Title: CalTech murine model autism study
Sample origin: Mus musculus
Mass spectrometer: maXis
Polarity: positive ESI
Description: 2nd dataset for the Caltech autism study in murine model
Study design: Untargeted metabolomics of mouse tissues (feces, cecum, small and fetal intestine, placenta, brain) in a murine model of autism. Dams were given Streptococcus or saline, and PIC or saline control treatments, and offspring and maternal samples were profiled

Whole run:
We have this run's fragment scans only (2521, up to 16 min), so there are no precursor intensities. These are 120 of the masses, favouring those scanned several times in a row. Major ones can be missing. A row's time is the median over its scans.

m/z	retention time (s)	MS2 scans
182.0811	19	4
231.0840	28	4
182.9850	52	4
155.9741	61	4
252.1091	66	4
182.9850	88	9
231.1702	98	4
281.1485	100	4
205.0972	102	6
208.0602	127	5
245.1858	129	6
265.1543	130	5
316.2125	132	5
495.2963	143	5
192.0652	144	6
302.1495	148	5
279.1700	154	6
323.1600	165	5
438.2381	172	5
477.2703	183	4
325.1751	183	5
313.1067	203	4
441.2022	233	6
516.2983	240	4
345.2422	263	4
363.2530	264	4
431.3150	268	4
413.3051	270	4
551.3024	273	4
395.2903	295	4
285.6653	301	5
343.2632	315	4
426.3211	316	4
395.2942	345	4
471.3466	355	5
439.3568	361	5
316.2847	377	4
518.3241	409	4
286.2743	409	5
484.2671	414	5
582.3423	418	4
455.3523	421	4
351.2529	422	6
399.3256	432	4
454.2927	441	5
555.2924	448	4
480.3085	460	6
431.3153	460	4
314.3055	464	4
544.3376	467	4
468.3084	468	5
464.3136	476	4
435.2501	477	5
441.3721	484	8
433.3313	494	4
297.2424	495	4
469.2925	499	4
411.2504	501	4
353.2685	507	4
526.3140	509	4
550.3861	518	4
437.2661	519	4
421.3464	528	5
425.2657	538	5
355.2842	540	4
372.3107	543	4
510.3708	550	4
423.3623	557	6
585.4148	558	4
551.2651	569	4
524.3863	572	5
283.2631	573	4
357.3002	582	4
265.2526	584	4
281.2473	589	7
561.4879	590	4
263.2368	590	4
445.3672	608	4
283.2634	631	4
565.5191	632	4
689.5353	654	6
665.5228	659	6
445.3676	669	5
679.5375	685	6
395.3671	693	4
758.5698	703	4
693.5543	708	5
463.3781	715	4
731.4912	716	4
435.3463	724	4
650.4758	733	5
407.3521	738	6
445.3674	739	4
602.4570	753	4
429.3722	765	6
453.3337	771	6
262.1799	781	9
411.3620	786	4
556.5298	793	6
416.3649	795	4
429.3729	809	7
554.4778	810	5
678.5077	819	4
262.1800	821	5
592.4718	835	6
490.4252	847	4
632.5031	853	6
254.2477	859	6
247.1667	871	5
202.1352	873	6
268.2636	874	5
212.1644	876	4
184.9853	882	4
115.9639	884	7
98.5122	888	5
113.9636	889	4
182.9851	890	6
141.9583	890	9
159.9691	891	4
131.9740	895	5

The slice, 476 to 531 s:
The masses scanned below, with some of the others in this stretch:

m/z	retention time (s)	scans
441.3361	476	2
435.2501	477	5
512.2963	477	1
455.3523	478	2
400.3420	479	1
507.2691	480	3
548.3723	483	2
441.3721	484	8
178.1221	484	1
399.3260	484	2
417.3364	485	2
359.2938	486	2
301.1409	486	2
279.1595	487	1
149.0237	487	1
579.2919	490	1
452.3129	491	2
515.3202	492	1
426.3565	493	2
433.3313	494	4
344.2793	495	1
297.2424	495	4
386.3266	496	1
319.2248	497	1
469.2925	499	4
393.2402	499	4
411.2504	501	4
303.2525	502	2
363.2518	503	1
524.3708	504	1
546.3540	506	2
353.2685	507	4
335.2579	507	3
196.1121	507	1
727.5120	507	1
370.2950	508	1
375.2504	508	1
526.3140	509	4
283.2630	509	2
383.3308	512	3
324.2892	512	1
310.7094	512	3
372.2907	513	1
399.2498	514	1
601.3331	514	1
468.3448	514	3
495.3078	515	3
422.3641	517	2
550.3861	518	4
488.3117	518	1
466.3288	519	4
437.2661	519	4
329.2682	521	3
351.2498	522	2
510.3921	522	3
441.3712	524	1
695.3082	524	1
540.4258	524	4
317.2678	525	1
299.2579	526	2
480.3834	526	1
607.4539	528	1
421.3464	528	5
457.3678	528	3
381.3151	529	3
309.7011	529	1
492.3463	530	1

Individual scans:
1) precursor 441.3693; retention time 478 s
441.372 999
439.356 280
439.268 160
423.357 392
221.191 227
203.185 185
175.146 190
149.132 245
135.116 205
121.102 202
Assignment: Possibly a dimer of the ion at 221.191. Low-mass fragments fit 149.132 C11H17+. No formula scored well. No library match.

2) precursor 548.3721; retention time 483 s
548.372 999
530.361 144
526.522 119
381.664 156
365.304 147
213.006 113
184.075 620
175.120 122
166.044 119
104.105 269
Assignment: Ion formula probably C28H55NO7P+.

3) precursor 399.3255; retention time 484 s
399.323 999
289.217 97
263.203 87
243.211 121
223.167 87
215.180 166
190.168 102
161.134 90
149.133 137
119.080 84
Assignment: Ion formula probably C27H43O2+.

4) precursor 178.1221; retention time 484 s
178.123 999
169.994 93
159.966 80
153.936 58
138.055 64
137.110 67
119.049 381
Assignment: Ion formula probably C11H16NO+.
Peak assignments: m/z 178.123 C11H16NO+ (precursor); m/z 119.049 C8H7O+ loss of C3H9N

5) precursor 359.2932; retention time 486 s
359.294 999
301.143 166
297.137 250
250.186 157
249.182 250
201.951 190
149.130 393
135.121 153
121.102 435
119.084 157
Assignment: Ion formula C24H39O2+; adduct and structure open. This scan alone may not settle the call. Some main peaks are unassigned, so the spectrum may be mixed.

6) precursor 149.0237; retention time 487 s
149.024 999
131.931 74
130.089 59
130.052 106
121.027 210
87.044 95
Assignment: Ion formula C8H5O3+; adduct and structure open. May be an in-source fragment.

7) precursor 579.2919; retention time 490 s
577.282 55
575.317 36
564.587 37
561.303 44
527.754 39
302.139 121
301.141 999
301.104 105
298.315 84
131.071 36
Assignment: Ion formula probably C32H44NaO8+.
Peak assignments: m/z 301.141 C16H22NaO4+; m/z 301.104 C15H18NaO5+

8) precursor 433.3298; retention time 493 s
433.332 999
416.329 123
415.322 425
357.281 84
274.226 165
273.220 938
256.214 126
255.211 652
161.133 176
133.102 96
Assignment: Ion formula C27H45O4+; adduct and structure open. This scan alone may not settle the call.
Peak assignments: m/z 433.332 C27H45O4+ (precursor); m/z 416.329 C27H44O3+•; m/z 273.220 C19H29O+; m/z 255.211 C19H27+; m/z 133.102 C10H13+
Ranked candidates for C27H44O4 [M+H]+: CC1COC(C2(O)OC3CC4C5CCC6CC(O)CCC6(C)C5CCC4(C)C3C2C)C1: 18%; Barbourgenin, CC1C2C(CC3C4CCC5CC(O)CCC5(C)C4CCC32C)OC12CCC(CO)CO2: 9%; CC1COC2(OC3CC4C5CCC6CC(O)CCC6(C)C5CCC4(C)C3C2C)C1CO: 7%; CC1COC2(OC3CC4C5CCC6CC(O)CCC6(C)C5CCC4(C)C3C2C)C(O)C1: 4%; something else: 62%

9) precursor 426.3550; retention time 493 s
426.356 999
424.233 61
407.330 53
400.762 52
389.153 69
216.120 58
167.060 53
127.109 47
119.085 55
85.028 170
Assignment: Low-mass fragments fit 119.085 C9H11+, 85.028 C4H5O2+. No formula scored well. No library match.

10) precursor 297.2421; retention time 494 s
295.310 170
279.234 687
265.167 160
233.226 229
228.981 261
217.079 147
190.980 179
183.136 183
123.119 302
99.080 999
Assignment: Ion formula C18H33O3+; adduct and structure open. Some main peaks are unassigned, so the spectrum may be mixed.

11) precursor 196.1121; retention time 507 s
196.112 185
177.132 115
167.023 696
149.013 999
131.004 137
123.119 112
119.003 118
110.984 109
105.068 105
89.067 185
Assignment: Ion formula probably C14H14N+. May be an in-source fragment. Some main peaks are unassigned, so the spectrum may be mixed.

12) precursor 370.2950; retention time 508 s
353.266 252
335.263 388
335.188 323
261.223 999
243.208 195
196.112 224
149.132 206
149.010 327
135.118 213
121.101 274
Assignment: Ion formula probably C21H40NO4+. This scan alone may not settle the call.

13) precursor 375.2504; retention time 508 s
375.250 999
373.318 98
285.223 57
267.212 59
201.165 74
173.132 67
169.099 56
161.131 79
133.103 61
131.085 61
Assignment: Ion formula C21H36NaO4+; adduct and structure open. Another ion of the same compound would help confirm this.

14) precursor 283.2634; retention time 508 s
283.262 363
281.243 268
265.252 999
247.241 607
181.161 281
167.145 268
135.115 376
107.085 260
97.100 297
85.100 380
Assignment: Ion formula C18H35O2+; adduct and structure open. Some main peaks are unassigned, so the spectrum may be mixed.

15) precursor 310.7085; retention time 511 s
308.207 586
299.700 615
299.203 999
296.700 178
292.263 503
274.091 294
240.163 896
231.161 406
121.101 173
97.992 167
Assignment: No formula scored well. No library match.

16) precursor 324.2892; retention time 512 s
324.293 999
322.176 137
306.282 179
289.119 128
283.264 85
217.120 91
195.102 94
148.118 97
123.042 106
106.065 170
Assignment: Low-mass fragments fit 106.065 C7H8N+. No formula scored well. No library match.

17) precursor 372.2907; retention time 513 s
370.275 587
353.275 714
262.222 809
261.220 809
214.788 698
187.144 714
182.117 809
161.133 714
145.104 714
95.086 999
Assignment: Ion formula probably C24H38NO2+. This scan alone may not settle the call. Some main peaks are unassigned, so the spectrum may be mixed.

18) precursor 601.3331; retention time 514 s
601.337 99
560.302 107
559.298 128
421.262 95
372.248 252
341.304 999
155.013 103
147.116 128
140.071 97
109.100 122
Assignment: Probably LPI 18:0, C27H53O12P, as [M+H]+.
Peak assignments: m/z 601.337 C27H54O12P+ (precursor); m/z 341.304 C21H41O3+; m/z 147.116 C11H15+

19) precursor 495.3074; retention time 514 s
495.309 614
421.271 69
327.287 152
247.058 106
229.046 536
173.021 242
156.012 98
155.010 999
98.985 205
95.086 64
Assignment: Probably LPG O-18:2, C24H47O8P, as [M+H]+.
Peak assignments: m/z 495.309 C24H48O8P+ (precursor); m/z 421.271 C21H42O6P+ loss of C3H6O2; m/z 229.046 C6H14O7P+; m/z 173.021 C3H10O6P+; m/z 155.010 C3H8O5P+; m/z 98.985 H4O4P+; m/z 95.086 C7H11+

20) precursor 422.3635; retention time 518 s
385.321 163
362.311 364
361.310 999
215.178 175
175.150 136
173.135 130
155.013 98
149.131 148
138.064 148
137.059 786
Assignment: Ion formula probably C26H48NO3+.
Peak assignments: m/z 361.310 C24H41O2+ loss of C2H7NO; m/z 137.059 C8H9O2+

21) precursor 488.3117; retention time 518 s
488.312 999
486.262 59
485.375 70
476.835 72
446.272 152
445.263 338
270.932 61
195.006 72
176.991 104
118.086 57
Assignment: Ion formula C23H48NNaO6P+; adduct and structure open. This scan alone may not settle the call.

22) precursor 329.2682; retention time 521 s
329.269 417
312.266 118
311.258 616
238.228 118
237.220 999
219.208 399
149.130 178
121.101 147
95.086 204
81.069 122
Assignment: Probably MG 16:1, C19H36O4, as [M+H]+.
Peak assignments: m/z 329.269 C19H37O4+ (precursor); m/z 311.258 C19H35O3+ loss of H2O; m/z 237.220 C16H29O+ loss of C3H8O3; m/z 121.101 C9H13+; m/z 95.086 C7H11+; m/z 81.069 C6H9+

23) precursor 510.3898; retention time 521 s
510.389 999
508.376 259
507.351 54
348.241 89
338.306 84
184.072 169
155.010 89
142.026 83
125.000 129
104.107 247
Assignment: Ion formula C26H57NO6P+; adduct and structure open. This scan alone may not settle the call.

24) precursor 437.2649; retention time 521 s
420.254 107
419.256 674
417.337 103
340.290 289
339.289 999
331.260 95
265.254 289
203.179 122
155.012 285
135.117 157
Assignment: Probably LPA 18:1, C21H41O7P, as [M+H]+. This scan alone may not settle the call.
Peak assignments: m/z 419.256 C21H40O6P+ loss of H2O; m/z 339.289 C21H39O3+ loss of H3PO4; m/z 203.179 C15H23+; m/z 135.117 C10H15+

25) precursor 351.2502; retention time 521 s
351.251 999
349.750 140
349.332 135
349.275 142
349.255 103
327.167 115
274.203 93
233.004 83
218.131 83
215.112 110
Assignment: Comes out with scan 22, and together they fit one molecule, C19H36O4, as [M+H]+ there and [M+Na]+ here. The ion is then C19H36NaO4+.

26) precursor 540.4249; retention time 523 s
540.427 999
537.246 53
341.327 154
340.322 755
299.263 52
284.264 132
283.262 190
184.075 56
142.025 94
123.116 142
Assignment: Likely formula C31H57NO6 ([M+H]+, ion C31H58NO6+). Class: Fatty Acyls.
Peak assignments: m/z 540.427 C31H58NO6+ (precursor); m/z 340.322 C21H42NO2+; m/z 283.262 C18H35O2+; m/z 184.075 C12H10NO+; m/z 142.025 C6H6O4+•; m/z 123.116 C9H15+
Ranked candidates for C31H57NO6 [M+H]+: CCCCCCCCCCCCCCCC(=O)OCCN1C(C)(C)CC(OC(=O)CCC(=O)O)CC1(C)C (in silico): 23%; something else: 77%

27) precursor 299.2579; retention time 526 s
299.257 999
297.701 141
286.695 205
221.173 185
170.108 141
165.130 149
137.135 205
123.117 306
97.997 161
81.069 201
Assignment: Ion formula C18H35O3+; adduct and structure open. Some main peaks are unassigned, so the spectrum may be mixed.

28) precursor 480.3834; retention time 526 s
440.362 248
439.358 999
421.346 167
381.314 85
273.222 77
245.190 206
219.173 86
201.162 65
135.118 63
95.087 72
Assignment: Ranked ion formulas (unconfirmed): C32H50NO2+, score 0.78. Under C32H50NO2+: assigned product ions: 439.358 C30H47O2+, 421.346 C30H45O+, 381.314 C27H41O+, 245.190 C17H25O+. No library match.

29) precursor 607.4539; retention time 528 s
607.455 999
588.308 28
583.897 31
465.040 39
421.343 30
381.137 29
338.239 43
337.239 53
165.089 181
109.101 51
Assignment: Ion formula probably C34H64NaO7+. Another ion of the same compound would help confirm this.

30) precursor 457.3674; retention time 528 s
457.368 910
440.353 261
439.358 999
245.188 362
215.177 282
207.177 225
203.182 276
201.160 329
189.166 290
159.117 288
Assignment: Ion formula C30H49O3+; adduct and structure open.

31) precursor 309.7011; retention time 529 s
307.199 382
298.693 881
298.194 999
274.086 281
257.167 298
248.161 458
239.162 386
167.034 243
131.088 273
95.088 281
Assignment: No formula scored well. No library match.

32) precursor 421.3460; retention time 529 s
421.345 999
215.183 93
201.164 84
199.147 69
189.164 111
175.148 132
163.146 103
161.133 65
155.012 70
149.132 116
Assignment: Ion formula C30H45O+; adduct and structure open.

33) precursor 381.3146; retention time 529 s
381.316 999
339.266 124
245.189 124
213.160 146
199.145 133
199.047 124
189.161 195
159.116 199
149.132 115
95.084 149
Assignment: Ion formula probably C27H41O+. This scan alone may not settle the call.

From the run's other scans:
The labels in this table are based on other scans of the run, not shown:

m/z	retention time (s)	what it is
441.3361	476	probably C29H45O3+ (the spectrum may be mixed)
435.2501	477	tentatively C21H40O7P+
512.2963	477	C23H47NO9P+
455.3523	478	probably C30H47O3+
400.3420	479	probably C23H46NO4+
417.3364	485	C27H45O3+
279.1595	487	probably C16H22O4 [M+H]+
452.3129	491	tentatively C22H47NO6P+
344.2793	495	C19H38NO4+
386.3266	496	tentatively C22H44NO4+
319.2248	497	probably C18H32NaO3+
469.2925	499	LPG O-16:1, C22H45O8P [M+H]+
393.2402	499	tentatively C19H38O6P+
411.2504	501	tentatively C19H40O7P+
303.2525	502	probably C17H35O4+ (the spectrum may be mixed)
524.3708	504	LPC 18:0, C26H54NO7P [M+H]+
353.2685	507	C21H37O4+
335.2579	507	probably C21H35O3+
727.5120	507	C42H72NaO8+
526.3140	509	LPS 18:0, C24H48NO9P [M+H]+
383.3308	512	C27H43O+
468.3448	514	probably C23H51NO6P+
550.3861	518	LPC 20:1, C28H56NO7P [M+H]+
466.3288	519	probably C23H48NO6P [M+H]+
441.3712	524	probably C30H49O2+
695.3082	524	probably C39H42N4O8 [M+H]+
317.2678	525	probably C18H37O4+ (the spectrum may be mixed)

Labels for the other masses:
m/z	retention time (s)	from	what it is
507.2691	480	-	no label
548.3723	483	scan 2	tentatively C28H55NO7P+
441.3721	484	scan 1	no label
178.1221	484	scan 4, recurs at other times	tentatively C11H16NO+ (perhaps background, or a peak's tail)
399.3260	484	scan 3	tentatively C27H43O2+
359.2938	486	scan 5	probably C24H39O2+ (the spectrum may be mixed)
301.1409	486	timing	probably [M+Na]+ of the molecule that gives 279.1595 (C16H22O4)
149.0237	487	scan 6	probably C8H5O3+
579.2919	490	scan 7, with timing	probably [2M+Na]+ of the molecule that gives 279.1595 (C16H22O4)
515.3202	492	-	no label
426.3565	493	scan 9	no label
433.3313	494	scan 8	probably C27H45O4+
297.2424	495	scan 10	probably C18H33O3+ (the spectrum may be mixed)
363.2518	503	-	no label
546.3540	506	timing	probably [M+Na]+ of the molecule that gives 524.3708 (LPC 18:0)
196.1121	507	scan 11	tentatively C14H14N+ (the spectrum may be mixed)
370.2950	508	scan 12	tentatively C21H40NO4+
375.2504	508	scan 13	probably C21H36NaO4+
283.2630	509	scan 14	probably C18H35O2+ (the spectrum may be mixed)
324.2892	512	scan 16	no label
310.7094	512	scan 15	no label
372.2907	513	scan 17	tentatively C24H38NO2+ (the spectrum may be mixed)
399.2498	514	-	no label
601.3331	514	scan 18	likely LPI 18:0, C27H53O12P [M+H]+
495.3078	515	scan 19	likely LPG O-18:2, C24H47O8P [M+H]+
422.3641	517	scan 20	tentatively C26H48NO3+
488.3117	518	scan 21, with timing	probably [M+Na]+ of the molecule that gives 466.3288 (C23H48NO6P)
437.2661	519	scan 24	likely LPA 18:1, C21H41O7P [M+H]+
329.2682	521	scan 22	likely MG 16:1, C19H36O4 [M+H]+
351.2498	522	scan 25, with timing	probably [M+Na]+ of the molecule that gives 329.2682 (likely MG 16:1)
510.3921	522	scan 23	probably C26H57NO6P+
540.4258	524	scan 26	probably C31H57NO6 [M+H]+
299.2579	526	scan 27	probably C18H35O3+ (the spectrum may be mixed)
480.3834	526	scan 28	no label
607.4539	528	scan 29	tentatively C34H64NaO7+
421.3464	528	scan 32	probably C30H45O+
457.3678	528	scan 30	probably C30H49O3+
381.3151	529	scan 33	tentatively C27H41O+
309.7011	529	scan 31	no label
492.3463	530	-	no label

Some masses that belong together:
- At 487 s, 3 masses probably come from one molecule, C16H22O4: 279.1595 [M+H]+, 301.1409 [M+Na]+ and 579.2919 [2M+Na]+.
- At 504 s, 2 masses probably come from one molecule, LPC 18:0 (C26H54NO7P): 524.3708 [M+H]+ and 546.3540 [M+Na]+.
- At 519 s, 2 masses probably come from one molecule, C23H48NO6P: 466.3288 [M+H]+ and 488.3117 [M+Na]+.
- At 521 s, 2 masses probably come from one molecule, likely MG 16:1 (C19H36O4): 329.2682 [M+H]+ and 351.2498 [M+Na]+.